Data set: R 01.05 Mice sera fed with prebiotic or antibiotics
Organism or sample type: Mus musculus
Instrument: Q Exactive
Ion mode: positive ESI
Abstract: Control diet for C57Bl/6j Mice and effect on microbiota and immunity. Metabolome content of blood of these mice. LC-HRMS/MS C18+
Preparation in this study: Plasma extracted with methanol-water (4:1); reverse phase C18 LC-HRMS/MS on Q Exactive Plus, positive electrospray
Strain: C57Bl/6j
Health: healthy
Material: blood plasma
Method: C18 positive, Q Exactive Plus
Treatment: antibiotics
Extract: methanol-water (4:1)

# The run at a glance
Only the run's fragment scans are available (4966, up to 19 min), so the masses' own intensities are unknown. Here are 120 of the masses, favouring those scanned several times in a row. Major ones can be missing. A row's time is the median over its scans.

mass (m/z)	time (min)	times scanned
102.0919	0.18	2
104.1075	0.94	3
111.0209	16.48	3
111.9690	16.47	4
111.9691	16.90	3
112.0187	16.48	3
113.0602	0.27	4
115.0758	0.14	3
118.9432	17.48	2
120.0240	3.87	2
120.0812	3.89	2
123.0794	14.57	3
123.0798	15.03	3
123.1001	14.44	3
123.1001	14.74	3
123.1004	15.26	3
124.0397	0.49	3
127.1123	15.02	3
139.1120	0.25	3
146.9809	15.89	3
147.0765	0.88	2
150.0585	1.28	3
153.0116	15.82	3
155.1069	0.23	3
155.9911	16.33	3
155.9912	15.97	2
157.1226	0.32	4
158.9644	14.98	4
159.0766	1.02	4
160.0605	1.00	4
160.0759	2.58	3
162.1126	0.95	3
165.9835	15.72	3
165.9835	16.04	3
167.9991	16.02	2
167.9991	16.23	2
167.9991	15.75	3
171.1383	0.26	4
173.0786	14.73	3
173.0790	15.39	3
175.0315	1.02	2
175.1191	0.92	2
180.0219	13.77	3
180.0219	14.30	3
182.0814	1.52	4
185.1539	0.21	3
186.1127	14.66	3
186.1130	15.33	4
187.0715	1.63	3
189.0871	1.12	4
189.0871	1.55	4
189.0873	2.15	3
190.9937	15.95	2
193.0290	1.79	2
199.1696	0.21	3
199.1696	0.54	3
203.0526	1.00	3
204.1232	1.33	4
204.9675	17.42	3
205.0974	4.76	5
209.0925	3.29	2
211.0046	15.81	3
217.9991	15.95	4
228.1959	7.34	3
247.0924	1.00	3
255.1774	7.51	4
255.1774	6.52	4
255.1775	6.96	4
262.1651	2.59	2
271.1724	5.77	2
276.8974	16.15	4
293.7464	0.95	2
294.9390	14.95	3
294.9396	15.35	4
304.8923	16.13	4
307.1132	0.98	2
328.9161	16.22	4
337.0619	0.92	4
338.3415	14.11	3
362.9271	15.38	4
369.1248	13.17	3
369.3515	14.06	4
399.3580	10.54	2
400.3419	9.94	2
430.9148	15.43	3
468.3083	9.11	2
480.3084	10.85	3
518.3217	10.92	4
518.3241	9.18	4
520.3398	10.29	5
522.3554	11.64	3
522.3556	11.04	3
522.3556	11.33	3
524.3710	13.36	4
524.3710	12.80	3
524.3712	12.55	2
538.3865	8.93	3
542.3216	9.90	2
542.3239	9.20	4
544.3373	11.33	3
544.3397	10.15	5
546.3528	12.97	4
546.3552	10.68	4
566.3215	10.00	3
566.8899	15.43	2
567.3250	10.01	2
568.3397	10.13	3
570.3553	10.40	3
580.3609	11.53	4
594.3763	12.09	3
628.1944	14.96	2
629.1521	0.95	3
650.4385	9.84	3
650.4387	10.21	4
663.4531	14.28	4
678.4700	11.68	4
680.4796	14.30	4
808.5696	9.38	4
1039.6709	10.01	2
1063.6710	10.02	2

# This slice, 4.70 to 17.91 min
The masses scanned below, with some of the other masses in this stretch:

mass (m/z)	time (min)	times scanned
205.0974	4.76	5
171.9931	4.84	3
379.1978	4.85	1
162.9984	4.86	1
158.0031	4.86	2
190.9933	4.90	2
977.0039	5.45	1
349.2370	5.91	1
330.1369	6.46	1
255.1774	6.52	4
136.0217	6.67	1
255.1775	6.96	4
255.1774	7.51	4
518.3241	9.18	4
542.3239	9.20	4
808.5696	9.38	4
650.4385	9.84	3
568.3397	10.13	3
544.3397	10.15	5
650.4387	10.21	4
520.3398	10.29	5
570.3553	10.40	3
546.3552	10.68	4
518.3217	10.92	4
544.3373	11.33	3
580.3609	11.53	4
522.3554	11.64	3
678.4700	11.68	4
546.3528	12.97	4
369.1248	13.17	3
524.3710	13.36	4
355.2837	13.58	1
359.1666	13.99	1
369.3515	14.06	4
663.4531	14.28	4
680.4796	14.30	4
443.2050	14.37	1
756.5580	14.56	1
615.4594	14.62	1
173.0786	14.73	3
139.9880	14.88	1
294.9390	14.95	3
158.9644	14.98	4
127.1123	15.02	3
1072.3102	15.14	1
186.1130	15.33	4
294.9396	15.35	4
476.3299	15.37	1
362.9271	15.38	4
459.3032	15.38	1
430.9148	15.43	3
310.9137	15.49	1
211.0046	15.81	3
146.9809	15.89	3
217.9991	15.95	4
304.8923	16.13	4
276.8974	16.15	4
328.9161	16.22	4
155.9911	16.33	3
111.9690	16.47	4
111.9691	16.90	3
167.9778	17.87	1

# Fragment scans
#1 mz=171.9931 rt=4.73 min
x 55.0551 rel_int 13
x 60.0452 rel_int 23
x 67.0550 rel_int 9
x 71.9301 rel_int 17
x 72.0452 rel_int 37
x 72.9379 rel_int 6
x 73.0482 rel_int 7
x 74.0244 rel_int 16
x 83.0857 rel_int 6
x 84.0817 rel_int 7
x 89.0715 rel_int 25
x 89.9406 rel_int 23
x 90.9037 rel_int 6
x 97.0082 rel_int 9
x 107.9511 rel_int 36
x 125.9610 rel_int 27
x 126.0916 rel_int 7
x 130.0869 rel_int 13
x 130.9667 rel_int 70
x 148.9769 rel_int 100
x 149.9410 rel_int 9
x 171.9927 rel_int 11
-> Reads as inorganic or metal-containing ion.

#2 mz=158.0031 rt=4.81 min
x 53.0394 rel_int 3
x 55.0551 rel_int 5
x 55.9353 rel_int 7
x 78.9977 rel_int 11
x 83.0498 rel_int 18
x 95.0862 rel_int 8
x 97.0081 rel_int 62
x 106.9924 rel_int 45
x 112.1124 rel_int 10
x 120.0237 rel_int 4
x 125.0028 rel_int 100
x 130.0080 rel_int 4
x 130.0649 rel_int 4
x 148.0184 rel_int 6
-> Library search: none. No formula scored well.

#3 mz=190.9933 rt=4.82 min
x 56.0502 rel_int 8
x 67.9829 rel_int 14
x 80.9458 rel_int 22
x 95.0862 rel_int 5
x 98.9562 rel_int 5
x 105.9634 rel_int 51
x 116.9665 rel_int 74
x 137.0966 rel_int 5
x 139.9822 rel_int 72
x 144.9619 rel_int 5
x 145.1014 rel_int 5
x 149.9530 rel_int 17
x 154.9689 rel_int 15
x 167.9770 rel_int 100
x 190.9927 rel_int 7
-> Reads as inorganic or metal-containing ion.

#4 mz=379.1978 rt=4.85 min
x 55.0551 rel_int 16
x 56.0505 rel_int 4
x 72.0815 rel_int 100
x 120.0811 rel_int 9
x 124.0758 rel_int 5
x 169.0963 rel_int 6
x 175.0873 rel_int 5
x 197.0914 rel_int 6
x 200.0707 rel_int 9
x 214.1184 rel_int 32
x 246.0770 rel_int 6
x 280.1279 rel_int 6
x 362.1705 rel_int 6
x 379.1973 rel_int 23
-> [M+H]+ of C18H26N4O5; probably Val-Asn-Phe, CC(C)C(N)C(=O)NC(CC(N)=O)C(=O)NC(Cc1ccccc1)C(=O)O or a near isomer. Likely class: Polypeptides.
Assigned peaks: 55.0551: C4H7+; 56.0505: C3H6N+; 72.0815: C4H10N+; 120.0811: C8H10N+; 124.0758: C7H10NO+; 175.0873: C10H11N2O+; 200.0707: C12H10NO2+; 246.0770: C13H12NO4+; 379.1973: precursor

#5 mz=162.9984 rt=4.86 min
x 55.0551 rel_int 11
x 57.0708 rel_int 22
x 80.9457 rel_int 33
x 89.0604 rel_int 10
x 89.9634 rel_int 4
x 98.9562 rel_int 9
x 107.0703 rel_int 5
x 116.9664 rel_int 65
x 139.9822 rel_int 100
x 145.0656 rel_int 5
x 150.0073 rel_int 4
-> Reads as inorganic or metal-containing ion.

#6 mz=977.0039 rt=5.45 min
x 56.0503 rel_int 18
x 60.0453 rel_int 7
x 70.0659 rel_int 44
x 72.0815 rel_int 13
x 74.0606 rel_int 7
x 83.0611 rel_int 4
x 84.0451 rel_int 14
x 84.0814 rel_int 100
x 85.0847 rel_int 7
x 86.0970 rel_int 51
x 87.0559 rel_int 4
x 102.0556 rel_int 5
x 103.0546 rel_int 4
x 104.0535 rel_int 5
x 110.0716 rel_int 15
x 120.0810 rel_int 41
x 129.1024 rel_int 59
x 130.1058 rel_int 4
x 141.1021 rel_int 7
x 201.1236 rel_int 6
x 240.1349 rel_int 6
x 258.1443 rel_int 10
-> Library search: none. No formula scored well.

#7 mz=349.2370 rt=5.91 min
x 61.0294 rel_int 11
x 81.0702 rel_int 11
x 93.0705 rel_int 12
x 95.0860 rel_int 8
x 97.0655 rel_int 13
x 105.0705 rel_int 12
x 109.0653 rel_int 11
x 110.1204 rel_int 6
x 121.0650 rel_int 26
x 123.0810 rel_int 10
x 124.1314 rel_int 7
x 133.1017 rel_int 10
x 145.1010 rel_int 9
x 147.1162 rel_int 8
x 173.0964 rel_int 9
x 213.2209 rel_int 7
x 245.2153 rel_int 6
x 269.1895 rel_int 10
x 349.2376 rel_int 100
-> C21H33O4+; most likely C21H32O4 as [M+H]+. No structure assigned. Likely class: Steroids and steroid derivatives.
Candidates for C21H32O4 [M+H]+, with the chance of each: 20beta-dihydrocorticosterone, CC12CCC(=O)C=C1CCC1C2C(O)CC2(C)C(C(O)CO)CCC12 (0.25); CC(O)C1(O)CCC2C3CCC4=CC(=O)CCC4(C)C3C(O)CC21C (0.07); CC12CCC3C(CCC4=CC(=O)CC(O)C43C)C1CCC2C(O)CO (0.07); CC12CCC(=O)C=C1CC(CO)C1C2CCC2(C)C(OCO)CCC12 (0.04); 17,20,21-Trihydroxypregn-4-en-3-one, CC12CCC(=O)C=C1CCC1C2CCC2(C)C1CCC2(O)C(O)CO (0.04); something else (0.53)
Assigned peaks: 61.0294: C2H5O2+; 81.0702: C6H9+; 93.0705: C7H9+; 95.0860: C7H11+; 97.0655: C6H9O+; 105.0705: C8H9+; 109.0653: C7H9O+; 121.0650: C8H9O+; 123.0810: C8H11O+; 133.1017: C10H13+; 145.1010: C11H13+; 173.0964: C12H13O+; 349.2376: precursor

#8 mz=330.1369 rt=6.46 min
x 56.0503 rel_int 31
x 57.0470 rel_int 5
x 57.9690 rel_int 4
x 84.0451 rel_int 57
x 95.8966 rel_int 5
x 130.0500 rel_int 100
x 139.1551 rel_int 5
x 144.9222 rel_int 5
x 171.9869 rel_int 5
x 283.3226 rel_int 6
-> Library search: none. Candidate ion formulas, none certain: C15H24NO5S+ 0.62. Top candidate: [M+H]+ of C15H23NO5S. Under C15H24NO5S+: assigned ions: 130.0500 C5H8NO3+, 84.0451 C4H6NO+, 56.0503 C3H6N+.

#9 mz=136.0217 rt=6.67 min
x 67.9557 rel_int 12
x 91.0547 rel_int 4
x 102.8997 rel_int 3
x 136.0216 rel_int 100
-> Ion formula probably C7H6NS+.

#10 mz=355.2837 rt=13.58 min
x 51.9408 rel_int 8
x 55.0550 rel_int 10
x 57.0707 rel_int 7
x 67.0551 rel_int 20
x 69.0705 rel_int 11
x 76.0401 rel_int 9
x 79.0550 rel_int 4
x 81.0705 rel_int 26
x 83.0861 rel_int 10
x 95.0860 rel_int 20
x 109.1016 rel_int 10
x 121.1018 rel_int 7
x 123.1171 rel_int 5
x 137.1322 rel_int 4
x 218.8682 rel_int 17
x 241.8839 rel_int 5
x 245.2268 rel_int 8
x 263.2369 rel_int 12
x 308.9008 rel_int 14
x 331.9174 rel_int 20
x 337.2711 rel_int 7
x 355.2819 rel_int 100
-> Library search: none. No formula scored well.

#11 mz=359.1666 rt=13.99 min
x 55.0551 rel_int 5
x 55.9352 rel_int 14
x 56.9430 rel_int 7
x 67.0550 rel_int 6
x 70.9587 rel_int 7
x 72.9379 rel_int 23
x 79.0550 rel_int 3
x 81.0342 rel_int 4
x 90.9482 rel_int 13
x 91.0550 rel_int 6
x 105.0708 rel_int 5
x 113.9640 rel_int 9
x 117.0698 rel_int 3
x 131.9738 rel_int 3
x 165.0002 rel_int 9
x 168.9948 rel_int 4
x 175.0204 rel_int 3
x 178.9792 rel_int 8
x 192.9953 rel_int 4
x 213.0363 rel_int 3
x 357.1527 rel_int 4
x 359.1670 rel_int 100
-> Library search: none. No formula scored well.

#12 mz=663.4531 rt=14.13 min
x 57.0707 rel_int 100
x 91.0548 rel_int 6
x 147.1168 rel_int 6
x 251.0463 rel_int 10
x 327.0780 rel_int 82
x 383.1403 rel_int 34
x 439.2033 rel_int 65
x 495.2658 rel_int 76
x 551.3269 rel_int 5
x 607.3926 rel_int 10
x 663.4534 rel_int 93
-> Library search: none. Candidate ion formulas, none certain: C44H59N2O3+ 0.11.

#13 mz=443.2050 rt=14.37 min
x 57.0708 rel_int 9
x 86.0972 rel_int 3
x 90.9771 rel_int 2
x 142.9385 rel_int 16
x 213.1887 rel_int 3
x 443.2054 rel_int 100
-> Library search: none. No formula scored well.

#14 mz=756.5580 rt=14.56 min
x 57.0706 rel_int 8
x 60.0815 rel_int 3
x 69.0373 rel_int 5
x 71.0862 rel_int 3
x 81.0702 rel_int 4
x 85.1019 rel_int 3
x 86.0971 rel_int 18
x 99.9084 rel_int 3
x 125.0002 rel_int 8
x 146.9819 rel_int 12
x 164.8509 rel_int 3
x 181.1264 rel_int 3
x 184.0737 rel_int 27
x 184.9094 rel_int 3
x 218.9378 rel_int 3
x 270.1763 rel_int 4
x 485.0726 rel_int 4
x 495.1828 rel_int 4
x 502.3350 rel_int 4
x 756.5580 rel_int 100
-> Probably PC 34:3, C42H78NO8P, as [M+H]+. This scan alone may not settle the call.
Assigned peaks: 57.0706: C4H9+; 60.0815: C3H10N+; 71.0862: C5H11+; 81.0702: C6H9+; 85.1019: C6H13+; 86.0971: C5H12N+; 125.0002: C2H6O4P+; 184.0737: C5H15NO4P+; 756.5580: precursor

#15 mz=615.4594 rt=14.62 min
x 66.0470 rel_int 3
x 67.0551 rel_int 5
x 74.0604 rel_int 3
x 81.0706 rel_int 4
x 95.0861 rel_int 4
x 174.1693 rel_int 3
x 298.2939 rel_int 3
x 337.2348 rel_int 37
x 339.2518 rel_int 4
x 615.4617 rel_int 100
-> Ion formula probably C36H64NaO6+. This scan alone may not settle the call.

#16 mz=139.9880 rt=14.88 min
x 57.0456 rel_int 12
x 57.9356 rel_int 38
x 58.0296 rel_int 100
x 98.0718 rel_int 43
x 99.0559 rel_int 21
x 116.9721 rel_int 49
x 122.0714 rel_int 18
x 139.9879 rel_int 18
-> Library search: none. No formula scored well.

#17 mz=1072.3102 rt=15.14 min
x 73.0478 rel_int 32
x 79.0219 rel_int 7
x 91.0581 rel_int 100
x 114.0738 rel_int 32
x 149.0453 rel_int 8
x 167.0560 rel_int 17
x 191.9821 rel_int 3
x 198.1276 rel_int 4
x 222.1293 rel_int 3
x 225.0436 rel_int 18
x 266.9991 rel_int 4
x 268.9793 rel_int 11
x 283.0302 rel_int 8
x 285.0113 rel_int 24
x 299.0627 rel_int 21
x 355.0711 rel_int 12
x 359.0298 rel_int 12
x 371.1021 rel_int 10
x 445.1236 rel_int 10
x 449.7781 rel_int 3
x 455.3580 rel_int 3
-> Reads as siloxane background ion.

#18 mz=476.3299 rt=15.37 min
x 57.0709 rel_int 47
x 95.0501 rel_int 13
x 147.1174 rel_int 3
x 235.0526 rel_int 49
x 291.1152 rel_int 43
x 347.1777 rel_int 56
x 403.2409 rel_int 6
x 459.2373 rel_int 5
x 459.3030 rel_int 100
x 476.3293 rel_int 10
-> [M+NH4]+ of C28H43O3P; best candidate, uncertain: bis(2,4-ditert-butylphenyl) hydrogen phosphite, CC(C)(C)c1ccc(OP(O)Oc2ccc(C(C)(C)C)cc2C(C)(C)C)c(C(C)(C)C)c1. Likely class: Benzene and substituted derivatives.
Candidates for C28H43O3P [M+NH4]+, with the chance of each: bis(2,4-ditert-butylphenyl) hydrogen phosphite, CC(C)(C)c1ccc(OP(O)Oc2ccc(C(C)(C)C)cc2C(C)(C)C)c(C(C)(C)C)c1 (0.53); something else (0.47)
Assigned peaks: 57.0709: C4H9+; 235.0526: C12H12O3P+; 291.1152: C16H20O3P+; 347.1777: C20H28O3P+; 403.2409: C24H36O3P+; 459.3030: C28H44O3P+; 476.3293: precursor

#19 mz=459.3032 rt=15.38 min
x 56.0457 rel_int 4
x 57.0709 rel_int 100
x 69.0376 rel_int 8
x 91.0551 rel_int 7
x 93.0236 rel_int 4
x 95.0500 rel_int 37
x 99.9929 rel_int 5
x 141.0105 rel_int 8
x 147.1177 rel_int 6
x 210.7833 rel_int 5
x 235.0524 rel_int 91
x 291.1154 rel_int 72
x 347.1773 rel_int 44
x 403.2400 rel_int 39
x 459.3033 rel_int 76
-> Elutes with scan 18, and the two masses fit one molecule, C28H43O3P, as [M+NH4]+ there and [M+H]+ here. That would make the ion C28H44O3P+.
Candidates for C28H43O3P [M+H]+, with the chance of each: bis(2,4-ditert-butylphenyl) hydrogen phosphite, CC(C)(C)c1ccc(OP(O)Oc2ccc(C(C)(C)C)cc2C(C)(C)C)c(C(C)(C)C)c1 (0.35); bis(3,5-ditert-butylphenyl) hydrogen phosphite, CC(C)(C)c1cc(OP(O)Oc2cc(C(C)(C)C)cc(C(C)(C)C)c2)cc(C(C)(C)C)c1 (0.04); CCCCOP(Oc1ccc(C(C)(C)C)cc1)Oc1ccc(C(C)(C)C)cc1C(C)(C)C (in silico) (0.03); CC(C)(C)c1ccc(OP(=O)(O)c2ccc(C(C)(C)C)cc2C(C)(C)C)c(C(C)(C)C)c1 (in silico) (0.03); something else (0.55)
Assigned peaks: 57.0709: C4H9+; 91.0551: C7H7+; 147.1177: C11H15+; 235.0524: C12H12O3P+; 291.1154: C16H20O3P+; 347.1773: C20H28O3P+; 403.2400: C24H36O3P+; 459.3033: precursor

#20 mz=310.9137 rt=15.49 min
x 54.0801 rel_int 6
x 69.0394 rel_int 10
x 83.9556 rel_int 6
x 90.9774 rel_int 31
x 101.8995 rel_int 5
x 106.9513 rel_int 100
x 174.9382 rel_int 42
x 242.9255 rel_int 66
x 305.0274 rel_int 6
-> Reads as inorganic or metal-containing ion.

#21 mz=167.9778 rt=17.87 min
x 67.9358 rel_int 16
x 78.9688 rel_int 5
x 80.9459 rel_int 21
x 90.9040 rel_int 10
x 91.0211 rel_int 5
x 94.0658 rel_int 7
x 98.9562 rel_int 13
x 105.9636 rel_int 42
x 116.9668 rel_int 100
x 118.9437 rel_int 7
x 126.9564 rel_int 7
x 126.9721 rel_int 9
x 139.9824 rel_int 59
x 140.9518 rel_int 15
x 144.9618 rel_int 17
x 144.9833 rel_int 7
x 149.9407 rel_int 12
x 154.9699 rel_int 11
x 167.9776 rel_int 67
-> Reads as inorganic or metal-containing ion.

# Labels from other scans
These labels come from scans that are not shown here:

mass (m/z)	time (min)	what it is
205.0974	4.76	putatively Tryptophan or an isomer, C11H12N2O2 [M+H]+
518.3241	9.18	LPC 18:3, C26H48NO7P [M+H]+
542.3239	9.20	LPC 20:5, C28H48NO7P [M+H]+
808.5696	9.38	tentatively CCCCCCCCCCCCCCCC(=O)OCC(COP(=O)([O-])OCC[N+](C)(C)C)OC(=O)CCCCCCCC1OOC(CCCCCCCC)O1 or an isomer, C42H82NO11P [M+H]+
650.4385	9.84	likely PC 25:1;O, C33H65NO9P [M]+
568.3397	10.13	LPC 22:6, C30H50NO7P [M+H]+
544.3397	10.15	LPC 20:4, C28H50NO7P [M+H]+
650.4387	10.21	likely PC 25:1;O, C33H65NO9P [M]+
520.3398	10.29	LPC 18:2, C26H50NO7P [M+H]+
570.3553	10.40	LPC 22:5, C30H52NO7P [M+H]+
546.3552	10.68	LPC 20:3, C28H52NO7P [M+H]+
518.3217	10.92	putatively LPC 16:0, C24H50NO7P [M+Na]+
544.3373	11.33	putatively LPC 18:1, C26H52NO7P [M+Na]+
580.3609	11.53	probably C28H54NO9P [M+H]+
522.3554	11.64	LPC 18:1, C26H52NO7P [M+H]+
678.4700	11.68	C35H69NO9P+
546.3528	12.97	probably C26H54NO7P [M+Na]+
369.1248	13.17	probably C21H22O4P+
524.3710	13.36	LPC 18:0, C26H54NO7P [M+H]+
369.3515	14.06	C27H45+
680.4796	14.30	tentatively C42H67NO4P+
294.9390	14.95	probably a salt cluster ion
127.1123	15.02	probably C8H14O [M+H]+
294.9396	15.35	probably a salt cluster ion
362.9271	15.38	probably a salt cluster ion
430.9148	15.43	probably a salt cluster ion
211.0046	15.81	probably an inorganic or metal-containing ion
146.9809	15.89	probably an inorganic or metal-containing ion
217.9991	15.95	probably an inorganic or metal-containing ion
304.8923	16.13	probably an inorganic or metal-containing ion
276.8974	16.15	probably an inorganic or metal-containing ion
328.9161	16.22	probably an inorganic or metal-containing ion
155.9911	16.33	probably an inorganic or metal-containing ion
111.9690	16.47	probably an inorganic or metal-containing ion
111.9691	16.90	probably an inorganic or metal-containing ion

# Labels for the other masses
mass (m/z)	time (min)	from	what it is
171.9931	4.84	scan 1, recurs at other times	probably an inorganic or metal-containing ion (perhaps background, or a peak's tail)
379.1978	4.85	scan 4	likely Val-Asn-Phe or an isomer, C18H26N4O5 [M+H]+
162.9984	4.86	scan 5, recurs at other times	probably an inorganic or metal-containing ion (perhaps background, or a peak's tail)
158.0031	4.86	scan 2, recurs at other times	unknown (perhaps background, or a peak's tail)
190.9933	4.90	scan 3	probably an inorganic or metal-containing ion
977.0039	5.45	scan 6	unknown
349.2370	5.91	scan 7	probably C21H32O4 [M+H]+
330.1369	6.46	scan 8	unknown
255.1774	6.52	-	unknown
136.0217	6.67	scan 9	tentatively C7H6NS+
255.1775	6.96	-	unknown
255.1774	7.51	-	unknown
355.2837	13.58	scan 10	unknown
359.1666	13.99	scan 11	unknown
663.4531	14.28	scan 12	unknown
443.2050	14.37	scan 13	unknown
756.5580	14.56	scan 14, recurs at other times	likely PC 34:3, C42H78NO8P [M+H]+ (perhaps background, or a peak's tail)
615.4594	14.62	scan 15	tentatively C36H64NaO6+
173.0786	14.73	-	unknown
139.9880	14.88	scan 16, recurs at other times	unknown (perhaps background, or a peak's tail)
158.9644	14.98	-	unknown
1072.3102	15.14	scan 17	probably a siloxane background ion
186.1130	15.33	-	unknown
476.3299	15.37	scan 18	tentatively bis(2,4-ditert-butylphenyl) hydrogen phosphite, C28H43O3P [M+NH4]+, usually a lab contaminant
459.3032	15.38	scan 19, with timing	probably [M+H]+ of the molecule that gives 476.3299 (C28H43O3P), usually a lab contaminant
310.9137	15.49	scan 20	probably an inorganic or metal-containing ion
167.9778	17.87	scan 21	probably an inorganic or metal-containing ion

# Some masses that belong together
- At 15.37 min, 2 masses probably come from one molecule, tentatively bis(2,4-ditert-butylphenyl) hydrogen phosphite (C28H43O3P), usually a lab contaminant: 476.3299 [M+NH4]+ and 459.3032 [M+H]+.